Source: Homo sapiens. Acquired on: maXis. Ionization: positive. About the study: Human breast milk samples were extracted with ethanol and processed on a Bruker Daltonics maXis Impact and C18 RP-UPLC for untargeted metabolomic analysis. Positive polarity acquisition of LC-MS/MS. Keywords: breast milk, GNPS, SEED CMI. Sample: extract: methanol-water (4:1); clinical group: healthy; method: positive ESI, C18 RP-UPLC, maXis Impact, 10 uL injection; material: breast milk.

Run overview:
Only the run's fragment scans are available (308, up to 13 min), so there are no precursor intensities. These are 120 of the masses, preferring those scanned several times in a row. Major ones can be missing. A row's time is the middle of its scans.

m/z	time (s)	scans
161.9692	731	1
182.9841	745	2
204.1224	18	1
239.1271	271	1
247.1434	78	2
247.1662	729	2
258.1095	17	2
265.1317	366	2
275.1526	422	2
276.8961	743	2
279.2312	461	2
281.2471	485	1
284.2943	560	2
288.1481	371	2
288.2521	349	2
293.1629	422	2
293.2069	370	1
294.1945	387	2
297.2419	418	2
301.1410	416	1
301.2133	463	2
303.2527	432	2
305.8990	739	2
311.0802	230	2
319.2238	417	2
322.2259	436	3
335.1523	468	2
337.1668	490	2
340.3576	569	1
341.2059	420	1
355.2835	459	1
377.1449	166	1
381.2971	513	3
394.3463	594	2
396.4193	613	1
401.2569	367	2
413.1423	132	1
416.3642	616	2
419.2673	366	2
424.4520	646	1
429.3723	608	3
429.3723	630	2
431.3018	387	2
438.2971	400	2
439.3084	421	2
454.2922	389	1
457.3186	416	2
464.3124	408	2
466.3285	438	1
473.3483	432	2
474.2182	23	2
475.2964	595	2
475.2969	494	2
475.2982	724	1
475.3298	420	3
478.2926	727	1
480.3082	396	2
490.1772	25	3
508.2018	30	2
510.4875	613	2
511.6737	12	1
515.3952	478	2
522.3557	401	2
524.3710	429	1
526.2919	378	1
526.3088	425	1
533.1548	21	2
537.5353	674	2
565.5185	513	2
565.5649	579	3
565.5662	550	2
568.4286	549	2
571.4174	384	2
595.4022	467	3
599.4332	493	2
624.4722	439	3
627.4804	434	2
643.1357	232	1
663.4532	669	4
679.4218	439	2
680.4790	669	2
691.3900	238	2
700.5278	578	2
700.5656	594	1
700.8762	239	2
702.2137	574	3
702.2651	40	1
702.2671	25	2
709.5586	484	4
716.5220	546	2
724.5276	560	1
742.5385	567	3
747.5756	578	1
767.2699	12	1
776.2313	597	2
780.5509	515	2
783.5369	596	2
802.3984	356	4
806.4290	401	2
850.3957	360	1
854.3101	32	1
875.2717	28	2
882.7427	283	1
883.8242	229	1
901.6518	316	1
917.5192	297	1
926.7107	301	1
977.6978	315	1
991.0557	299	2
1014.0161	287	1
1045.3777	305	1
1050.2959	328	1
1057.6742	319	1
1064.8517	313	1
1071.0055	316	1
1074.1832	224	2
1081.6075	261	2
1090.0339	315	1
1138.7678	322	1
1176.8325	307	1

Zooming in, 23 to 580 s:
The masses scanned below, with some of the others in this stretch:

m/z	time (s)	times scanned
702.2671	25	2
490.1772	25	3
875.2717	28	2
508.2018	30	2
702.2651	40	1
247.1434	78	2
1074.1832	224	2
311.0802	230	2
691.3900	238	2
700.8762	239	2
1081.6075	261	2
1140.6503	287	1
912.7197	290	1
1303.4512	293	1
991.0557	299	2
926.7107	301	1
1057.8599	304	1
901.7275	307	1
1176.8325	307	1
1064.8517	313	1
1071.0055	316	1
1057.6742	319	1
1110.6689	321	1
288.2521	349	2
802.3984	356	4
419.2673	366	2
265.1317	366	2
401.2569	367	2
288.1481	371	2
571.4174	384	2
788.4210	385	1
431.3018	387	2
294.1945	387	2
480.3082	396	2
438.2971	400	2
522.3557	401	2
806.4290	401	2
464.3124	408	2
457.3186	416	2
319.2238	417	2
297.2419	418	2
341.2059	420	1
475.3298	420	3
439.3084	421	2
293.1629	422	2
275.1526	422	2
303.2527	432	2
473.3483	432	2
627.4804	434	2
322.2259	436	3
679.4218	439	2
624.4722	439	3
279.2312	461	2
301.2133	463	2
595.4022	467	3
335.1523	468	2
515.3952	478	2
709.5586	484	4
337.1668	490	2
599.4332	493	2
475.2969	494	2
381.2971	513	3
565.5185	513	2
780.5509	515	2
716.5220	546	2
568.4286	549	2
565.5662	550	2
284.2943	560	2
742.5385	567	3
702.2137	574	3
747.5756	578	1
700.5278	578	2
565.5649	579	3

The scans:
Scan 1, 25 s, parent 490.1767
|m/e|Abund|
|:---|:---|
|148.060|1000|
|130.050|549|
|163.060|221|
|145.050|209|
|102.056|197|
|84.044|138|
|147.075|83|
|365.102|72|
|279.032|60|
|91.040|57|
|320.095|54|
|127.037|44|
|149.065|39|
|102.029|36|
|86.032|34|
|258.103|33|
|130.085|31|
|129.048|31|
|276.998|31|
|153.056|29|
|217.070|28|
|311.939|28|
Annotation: Probably not a sample metabolite as such: magnesium adduct ion, MgC17H30N4O11+.

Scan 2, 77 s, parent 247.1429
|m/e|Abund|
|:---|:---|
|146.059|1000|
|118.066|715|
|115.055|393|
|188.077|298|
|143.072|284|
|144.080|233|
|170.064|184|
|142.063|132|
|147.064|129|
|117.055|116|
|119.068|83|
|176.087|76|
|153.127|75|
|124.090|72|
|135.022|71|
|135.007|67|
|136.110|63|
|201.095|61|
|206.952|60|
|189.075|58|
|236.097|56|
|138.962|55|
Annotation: Ion formula probably C14H19N2O2+.
Peaks:
153.127 C10H17O+
146.059 C9H8NO+
144.080 C10H10N+
143.072 C10H9N+•
115.055 C9H7+

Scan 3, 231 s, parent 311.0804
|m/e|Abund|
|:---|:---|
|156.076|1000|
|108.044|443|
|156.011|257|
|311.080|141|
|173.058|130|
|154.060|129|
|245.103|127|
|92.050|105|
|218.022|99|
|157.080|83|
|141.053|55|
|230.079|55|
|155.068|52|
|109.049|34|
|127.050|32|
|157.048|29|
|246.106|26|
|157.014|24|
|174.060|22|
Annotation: [M+H]+ of C12H14N4O4S, probably Sulfadimethoxine, COc1cc(NS(=O)(=O)c2ccc(N)cc2)nc(OC)n1. Class: Benzene and substituted derivatives.
Structure candidates for C12H14N4O4S [M+H]+, most likely first:
Sulfadimethoxine, COc1cc(NS(=O)(=O)c2ccc(N)cc2)nc(OC)n1 (79%)
sulphamoprine, COc1cc(OC)nc(NS(=O)(=O)c2ccc(N)cc2)n1 (9%)
Sulfadoxine, COc1ncnc(NS(=O)(=O)c2ccc(N)cc2)c1OC (5%)
other (7%)
Peaks:
311.080 precursor
245.103 C12H13N4O2+
218.022 C6H8N3O4S+
173.058 C9H7N3O+•
156.076 C6H10N3O2+
156.011 C6H6NO2S+
154.060 C6H8N3O2+
108.044 C6H6NO+
92.050 C6H6N+

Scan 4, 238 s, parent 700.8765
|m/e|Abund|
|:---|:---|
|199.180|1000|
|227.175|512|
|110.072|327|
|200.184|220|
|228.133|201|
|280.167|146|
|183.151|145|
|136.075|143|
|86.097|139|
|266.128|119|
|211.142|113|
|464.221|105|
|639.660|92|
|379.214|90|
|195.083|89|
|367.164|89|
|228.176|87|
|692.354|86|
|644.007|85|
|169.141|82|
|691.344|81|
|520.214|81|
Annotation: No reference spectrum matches. Formula: undetermined. Low-mass fragments fit 86.097 C5H12N+.

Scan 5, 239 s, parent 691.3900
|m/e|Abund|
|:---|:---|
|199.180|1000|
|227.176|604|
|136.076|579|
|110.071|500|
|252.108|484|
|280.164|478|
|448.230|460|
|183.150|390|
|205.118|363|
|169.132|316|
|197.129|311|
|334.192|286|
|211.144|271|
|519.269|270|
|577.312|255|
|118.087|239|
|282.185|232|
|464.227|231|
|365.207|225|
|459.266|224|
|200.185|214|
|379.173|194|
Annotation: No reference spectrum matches. Formula: undetermined. Low-mass fragments fit 136.076 C8H10NO+, 110.071 C5H8N3+. Commonly read as 136.076 (tyrosine immonium), 110.071 (histidine immonium), though other structures fit.

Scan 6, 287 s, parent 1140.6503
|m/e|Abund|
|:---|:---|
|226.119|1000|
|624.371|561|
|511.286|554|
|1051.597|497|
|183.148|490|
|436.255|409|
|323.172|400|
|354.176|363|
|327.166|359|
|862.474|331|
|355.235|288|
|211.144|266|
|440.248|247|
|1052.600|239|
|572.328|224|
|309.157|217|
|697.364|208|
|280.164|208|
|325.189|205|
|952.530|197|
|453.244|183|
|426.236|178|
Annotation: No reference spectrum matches. Formula: undetermined.

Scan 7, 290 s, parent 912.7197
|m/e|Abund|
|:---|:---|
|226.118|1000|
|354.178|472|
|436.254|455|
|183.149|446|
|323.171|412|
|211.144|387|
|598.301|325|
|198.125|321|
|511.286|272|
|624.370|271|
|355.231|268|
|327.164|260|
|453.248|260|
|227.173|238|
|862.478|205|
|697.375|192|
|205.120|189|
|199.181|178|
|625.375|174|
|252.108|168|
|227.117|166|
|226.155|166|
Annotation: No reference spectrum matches. Formula: undetermined.

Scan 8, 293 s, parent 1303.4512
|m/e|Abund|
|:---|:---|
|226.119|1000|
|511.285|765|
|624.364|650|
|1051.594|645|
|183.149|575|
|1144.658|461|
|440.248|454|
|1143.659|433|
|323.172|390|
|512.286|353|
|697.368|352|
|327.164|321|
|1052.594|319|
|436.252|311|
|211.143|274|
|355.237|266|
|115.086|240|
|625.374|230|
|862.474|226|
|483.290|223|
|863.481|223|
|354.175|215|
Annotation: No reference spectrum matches. Formula: undetermined. Low-mass fragments fit 115.086 C5H11N2O+.

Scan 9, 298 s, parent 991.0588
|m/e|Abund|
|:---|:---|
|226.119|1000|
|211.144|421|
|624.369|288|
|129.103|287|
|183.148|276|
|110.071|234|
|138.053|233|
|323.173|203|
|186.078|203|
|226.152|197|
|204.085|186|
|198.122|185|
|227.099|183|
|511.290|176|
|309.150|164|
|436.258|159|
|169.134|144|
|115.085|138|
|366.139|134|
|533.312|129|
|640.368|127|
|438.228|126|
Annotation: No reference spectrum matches. Formula: undetermined. Low-mass fragments fit 169.134 C9H17N2O+, 129.103 C6H13N2O+, 110.071 C5H8N3+. Commonly read as 110.071 (histidine immonium), though other structures fit.

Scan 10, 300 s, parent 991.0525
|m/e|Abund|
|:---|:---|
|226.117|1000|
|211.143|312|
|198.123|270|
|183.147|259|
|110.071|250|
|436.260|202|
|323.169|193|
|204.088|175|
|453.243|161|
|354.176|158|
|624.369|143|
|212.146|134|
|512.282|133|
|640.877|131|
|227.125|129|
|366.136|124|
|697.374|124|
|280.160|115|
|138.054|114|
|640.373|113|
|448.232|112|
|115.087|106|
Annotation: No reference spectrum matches. Formula: undetermined. Low-mass fragments fit 115.087 C5H11N2O+, 110.071 C5H8N3+. Commonly read as 110.071 (histidine immonium), though other structures fit.

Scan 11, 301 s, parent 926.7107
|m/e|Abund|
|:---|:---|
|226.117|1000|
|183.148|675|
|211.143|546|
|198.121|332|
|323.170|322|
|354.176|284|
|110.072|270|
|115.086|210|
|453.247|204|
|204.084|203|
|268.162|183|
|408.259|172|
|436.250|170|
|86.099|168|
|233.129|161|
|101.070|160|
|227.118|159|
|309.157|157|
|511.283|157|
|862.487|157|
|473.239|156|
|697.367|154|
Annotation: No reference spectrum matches. Formula: undetermined. Low-mass fragments fit 115.086 C5H11N2O+, 101.070 C4H9N2O+.

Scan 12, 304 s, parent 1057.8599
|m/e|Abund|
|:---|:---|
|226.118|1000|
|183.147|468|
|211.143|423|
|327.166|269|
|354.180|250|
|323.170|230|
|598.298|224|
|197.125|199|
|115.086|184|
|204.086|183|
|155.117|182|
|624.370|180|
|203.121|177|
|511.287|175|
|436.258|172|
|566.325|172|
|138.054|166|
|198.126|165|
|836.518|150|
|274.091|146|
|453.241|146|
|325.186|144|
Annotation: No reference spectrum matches. Formula: undetermined. Low-mass fragments fit 115.086 C5H11N2O+.

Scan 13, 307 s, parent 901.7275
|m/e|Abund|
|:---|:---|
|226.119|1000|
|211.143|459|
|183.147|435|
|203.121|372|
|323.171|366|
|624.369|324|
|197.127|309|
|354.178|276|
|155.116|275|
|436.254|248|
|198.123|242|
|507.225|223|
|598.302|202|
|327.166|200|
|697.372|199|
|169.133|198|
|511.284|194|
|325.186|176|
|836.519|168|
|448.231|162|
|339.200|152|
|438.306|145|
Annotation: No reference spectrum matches. Formula: undetermined.

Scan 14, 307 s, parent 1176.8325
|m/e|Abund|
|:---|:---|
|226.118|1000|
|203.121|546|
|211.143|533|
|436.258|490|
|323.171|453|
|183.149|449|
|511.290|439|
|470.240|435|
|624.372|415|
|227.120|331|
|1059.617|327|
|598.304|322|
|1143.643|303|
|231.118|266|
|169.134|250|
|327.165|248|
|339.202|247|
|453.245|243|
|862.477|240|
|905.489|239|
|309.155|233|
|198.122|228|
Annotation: Ion formula probably C60H110N11O12+.
Peaks:
862.477 C41H66N8O12+•
231.118 C18H15+
226.118 C10H16N3O3+
198.122 C7H14N6O+•
183.149 C10H19N2O+
169.134 C9H17N2O+

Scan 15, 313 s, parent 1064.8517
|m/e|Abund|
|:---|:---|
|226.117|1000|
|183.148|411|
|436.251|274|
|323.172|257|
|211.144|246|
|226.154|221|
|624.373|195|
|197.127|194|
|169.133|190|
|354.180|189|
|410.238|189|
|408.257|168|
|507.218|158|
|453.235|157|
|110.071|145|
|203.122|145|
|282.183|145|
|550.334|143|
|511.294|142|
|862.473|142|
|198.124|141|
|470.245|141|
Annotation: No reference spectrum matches. Formula: undetermined. Low-mass fragments fit 110.071 C5H8N3+.

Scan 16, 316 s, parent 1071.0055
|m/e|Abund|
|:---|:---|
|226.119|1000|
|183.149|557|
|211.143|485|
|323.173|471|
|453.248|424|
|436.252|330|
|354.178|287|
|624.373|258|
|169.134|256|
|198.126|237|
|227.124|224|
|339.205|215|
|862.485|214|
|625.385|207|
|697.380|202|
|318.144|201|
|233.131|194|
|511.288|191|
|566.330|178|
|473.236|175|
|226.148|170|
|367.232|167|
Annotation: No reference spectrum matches. Formula: undetermined. Low-mass fragments fit 169.134 C9H17N2O+.

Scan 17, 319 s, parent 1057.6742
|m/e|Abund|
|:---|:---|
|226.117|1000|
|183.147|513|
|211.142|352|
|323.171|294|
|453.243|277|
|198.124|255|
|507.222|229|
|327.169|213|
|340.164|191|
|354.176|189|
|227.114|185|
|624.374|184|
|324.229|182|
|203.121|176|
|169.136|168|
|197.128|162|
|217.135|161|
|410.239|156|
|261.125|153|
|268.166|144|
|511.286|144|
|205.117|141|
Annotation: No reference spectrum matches. Formula: undetermined.

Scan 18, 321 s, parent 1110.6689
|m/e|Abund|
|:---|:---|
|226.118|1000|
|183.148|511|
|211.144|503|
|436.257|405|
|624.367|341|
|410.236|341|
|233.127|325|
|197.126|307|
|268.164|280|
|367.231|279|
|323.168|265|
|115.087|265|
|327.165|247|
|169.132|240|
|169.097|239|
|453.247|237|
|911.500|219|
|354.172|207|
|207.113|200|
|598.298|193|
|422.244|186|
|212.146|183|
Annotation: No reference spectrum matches. Formula: undetermined. Low-mass fragments fit 115.087 C5H11N2O+.

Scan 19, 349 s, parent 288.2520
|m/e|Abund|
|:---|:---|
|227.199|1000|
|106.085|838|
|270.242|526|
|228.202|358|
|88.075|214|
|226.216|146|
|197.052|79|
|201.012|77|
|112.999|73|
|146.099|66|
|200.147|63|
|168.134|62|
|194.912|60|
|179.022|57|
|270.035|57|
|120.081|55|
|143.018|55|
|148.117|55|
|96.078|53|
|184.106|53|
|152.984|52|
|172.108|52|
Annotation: The ion is C16H34NO3+. A better scan would help confirm this.
Peaks:
270.242 C16H32NO2+
226.216 C14H28NO+
120.081 C8H10N+
106.085 C4H12NO2+
88.075 C4H10NO+

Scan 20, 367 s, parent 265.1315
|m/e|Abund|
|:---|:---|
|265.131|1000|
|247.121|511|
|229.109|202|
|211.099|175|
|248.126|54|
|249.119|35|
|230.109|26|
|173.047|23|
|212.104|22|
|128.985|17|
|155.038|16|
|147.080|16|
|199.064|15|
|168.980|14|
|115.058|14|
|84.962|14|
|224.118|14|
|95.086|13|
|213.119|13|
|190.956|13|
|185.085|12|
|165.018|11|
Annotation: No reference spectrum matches. Candidate ion formulas, none certain: C10H22N2O4P+, score 0.62. If right, neutral C10H21N2O4P, [M+H]+. Losses from the precursor: H2O to 247.121, 3 H2O to 211.099.

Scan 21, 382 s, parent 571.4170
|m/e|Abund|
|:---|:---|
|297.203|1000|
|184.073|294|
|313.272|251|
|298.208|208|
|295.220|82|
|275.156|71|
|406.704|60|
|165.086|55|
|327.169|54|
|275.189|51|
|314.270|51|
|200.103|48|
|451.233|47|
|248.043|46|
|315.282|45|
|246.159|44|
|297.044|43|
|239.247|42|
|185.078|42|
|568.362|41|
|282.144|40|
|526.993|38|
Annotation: The ion is C30H60NaO8+. A better scan would help confirm this.
Peaks:
313.272 C19H37O3+
297.203 C15H30NaO4+

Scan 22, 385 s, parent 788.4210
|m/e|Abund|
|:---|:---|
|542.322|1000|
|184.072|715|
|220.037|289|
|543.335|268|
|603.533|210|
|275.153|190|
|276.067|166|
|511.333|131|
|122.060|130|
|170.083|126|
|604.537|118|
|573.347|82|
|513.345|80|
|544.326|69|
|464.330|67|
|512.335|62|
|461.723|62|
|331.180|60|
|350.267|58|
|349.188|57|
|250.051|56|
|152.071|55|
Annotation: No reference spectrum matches. Formula: undetermined. Low-mass fragments fit 152.071 C8H10NO2+, 122.060 C7H8NO+.

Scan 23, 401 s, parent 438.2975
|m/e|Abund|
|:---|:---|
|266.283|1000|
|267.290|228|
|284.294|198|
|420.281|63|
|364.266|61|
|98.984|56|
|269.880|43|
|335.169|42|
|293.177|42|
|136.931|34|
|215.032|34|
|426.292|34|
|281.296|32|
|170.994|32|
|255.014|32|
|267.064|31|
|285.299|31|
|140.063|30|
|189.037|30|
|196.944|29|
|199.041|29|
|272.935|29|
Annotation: Probably LPE O-16:1, C21H44NO6P, as [M+H]+. A better scan would help confirm this.
Peaks:
284.294 C18H38NO+
266.283 C18H36N+
98.984 H4O4P+

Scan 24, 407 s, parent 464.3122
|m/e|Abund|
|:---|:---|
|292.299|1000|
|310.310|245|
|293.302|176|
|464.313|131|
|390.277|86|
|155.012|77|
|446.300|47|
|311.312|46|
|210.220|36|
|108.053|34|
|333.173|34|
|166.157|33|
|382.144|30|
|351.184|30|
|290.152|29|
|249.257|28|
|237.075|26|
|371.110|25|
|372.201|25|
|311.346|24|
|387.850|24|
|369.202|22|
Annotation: The ion is C23H47NO6P+. A better scan would help confirm this.
Peaks:
464.313 precursor
390.277 C20H41NO4P+
310.310 C20H40NO+
292.299 C20H38N+

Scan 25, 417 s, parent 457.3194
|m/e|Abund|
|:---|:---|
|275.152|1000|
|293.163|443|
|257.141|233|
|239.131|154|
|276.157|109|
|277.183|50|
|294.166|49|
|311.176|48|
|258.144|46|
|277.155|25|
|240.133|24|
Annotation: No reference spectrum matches. Candidate ion formulas, none certain: C24H46N2O4P+, score 0.13.

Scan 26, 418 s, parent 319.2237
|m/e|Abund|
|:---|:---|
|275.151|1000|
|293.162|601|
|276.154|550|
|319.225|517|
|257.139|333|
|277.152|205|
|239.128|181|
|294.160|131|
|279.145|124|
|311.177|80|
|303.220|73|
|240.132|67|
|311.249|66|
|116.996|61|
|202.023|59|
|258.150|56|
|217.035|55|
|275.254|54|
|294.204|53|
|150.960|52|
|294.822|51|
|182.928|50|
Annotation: Ion formula probably C18H32NaO3+. This ion alone may not settle the call. Some main peaks are unassigned, so the spectrum may be mixed.

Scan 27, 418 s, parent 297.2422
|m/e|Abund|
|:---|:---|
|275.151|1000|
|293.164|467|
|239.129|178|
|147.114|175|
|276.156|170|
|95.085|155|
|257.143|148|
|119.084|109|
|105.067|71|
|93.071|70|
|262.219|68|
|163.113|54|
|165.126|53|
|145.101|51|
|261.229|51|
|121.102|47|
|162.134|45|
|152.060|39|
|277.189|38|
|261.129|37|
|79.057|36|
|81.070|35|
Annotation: The ion is C18H33O3+. A better scan would help confirm this. Some main peaks are unassigned, so the spectrum may be mixed.

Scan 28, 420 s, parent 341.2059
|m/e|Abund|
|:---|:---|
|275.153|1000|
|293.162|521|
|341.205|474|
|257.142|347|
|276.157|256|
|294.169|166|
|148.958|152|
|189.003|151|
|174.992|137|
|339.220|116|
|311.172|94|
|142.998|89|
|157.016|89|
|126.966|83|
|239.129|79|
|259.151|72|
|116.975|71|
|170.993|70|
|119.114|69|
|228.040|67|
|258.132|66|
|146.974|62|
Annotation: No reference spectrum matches. Candidate ion formulas, none certain: C17H29N2O5+, score 0.09.

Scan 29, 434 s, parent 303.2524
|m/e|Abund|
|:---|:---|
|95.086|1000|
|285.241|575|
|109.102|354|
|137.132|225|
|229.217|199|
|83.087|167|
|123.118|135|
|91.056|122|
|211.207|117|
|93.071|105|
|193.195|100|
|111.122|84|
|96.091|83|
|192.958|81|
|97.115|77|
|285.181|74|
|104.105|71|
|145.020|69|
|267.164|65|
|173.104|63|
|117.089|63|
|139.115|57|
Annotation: A weak lead: MG 14:0, C17H34O4, [M+H]+. A better scan would help confirm this.
Peaks:
285.241 C17H33O3+
229.217 C14H29O2+
211.207 C14H27O+
193.195 C14H25+
137.132 C10H17+
123.118 C9H15+
95.086 C7H11+
93.071 C7H9+

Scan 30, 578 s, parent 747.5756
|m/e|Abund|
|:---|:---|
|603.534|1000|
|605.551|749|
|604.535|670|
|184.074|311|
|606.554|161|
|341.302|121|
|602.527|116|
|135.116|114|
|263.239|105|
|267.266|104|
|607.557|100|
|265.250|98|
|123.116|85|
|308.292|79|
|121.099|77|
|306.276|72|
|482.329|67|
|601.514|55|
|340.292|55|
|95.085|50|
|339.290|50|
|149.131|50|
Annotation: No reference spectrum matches. Formula: undetermined. Low-mass fragments fit 123.116 C9H15+, 95.085 C7H11+.

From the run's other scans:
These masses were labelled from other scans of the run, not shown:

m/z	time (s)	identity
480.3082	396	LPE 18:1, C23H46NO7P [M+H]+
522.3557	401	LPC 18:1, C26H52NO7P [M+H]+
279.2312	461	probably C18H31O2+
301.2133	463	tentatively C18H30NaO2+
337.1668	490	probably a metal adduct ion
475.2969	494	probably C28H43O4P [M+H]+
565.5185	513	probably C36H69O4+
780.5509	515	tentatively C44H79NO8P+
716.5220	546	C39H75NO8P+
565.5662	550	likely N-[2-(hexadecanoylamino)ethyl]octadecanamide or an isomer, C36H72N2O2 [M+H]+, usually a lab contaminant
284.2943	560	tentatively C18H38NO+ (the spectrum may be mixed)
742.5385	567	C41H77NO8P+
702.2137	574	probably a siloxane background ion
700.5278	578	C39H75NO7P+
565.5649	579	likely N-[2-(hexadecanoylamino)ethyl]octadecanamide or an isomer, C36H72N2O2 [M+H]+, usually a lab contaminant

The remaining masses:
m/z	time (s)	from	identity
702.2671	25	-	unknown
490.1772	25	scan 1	probably a magnesium adduct ion
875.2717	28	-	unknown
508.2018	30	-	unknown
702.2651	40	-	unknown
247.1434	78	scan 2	tentatively C14H19N2O2+
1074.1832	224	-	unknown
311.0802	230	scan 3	likely Sulfadimethoxine, C12H14N4O4S [M+H]+, often an added standard
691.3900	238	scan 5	unknown
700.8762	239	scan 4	unknown
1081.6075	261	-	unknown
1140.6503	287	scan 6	unknown
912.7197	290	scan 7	unknown
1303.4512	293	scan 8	unknown
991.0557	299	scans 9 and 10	unknown
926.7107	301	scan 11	unknown
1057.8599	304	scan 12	unknown
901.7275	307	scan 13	unknown
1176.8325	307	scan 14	tentatively C60H110N11O12+
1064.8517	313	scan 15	unknown
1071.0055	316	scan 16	unknown
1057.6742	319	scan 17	unknown
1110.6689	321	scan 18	unknown
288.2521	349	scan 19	probably C16H34NO3+
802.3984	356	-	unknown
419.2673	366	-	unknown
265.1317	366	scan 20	unknown
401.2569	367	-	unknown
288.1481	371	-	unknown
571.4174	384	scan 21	probably C30H60NaO8+
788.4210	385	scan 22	unknown
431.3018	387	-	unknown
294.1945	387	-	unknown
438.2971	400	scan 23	likely LPE O-16:1, C21H44NO6P [M+H]+
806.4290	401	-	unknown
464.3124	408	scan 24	probably C23H47NO6P+
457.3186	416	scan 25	unknown
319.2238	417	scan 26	tentatively C18H32NaO3+ (the spectrum may be mixed)
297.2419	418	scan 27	probably C18H33O3+ (the spectrum may be mixed)
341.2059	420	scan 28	unknown
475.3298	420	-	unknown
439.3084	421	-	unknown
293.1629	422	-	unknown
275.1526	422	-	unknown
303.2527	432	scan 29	tentatively MG 14:0, C17H34O4 [M+H]+
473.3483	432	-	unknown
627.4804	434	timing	probably [2M+Na]+ of the molecule that gives 303.2527 (tentatively MG 14:0)
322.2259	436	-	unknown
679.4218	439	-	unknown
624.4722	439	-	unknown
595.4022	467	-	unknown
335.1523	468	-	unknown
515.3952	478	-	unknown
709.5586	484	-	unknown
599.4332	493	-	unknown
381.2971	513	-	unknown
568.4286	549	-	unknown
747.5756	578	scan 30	unknown

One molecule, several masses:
- At 432 s, 2 masses probably come from one molecule, tentatively MG 14:0 (C17H34O4): 303.2527 [M+H]+ and 627.4804 [2M+Na]+.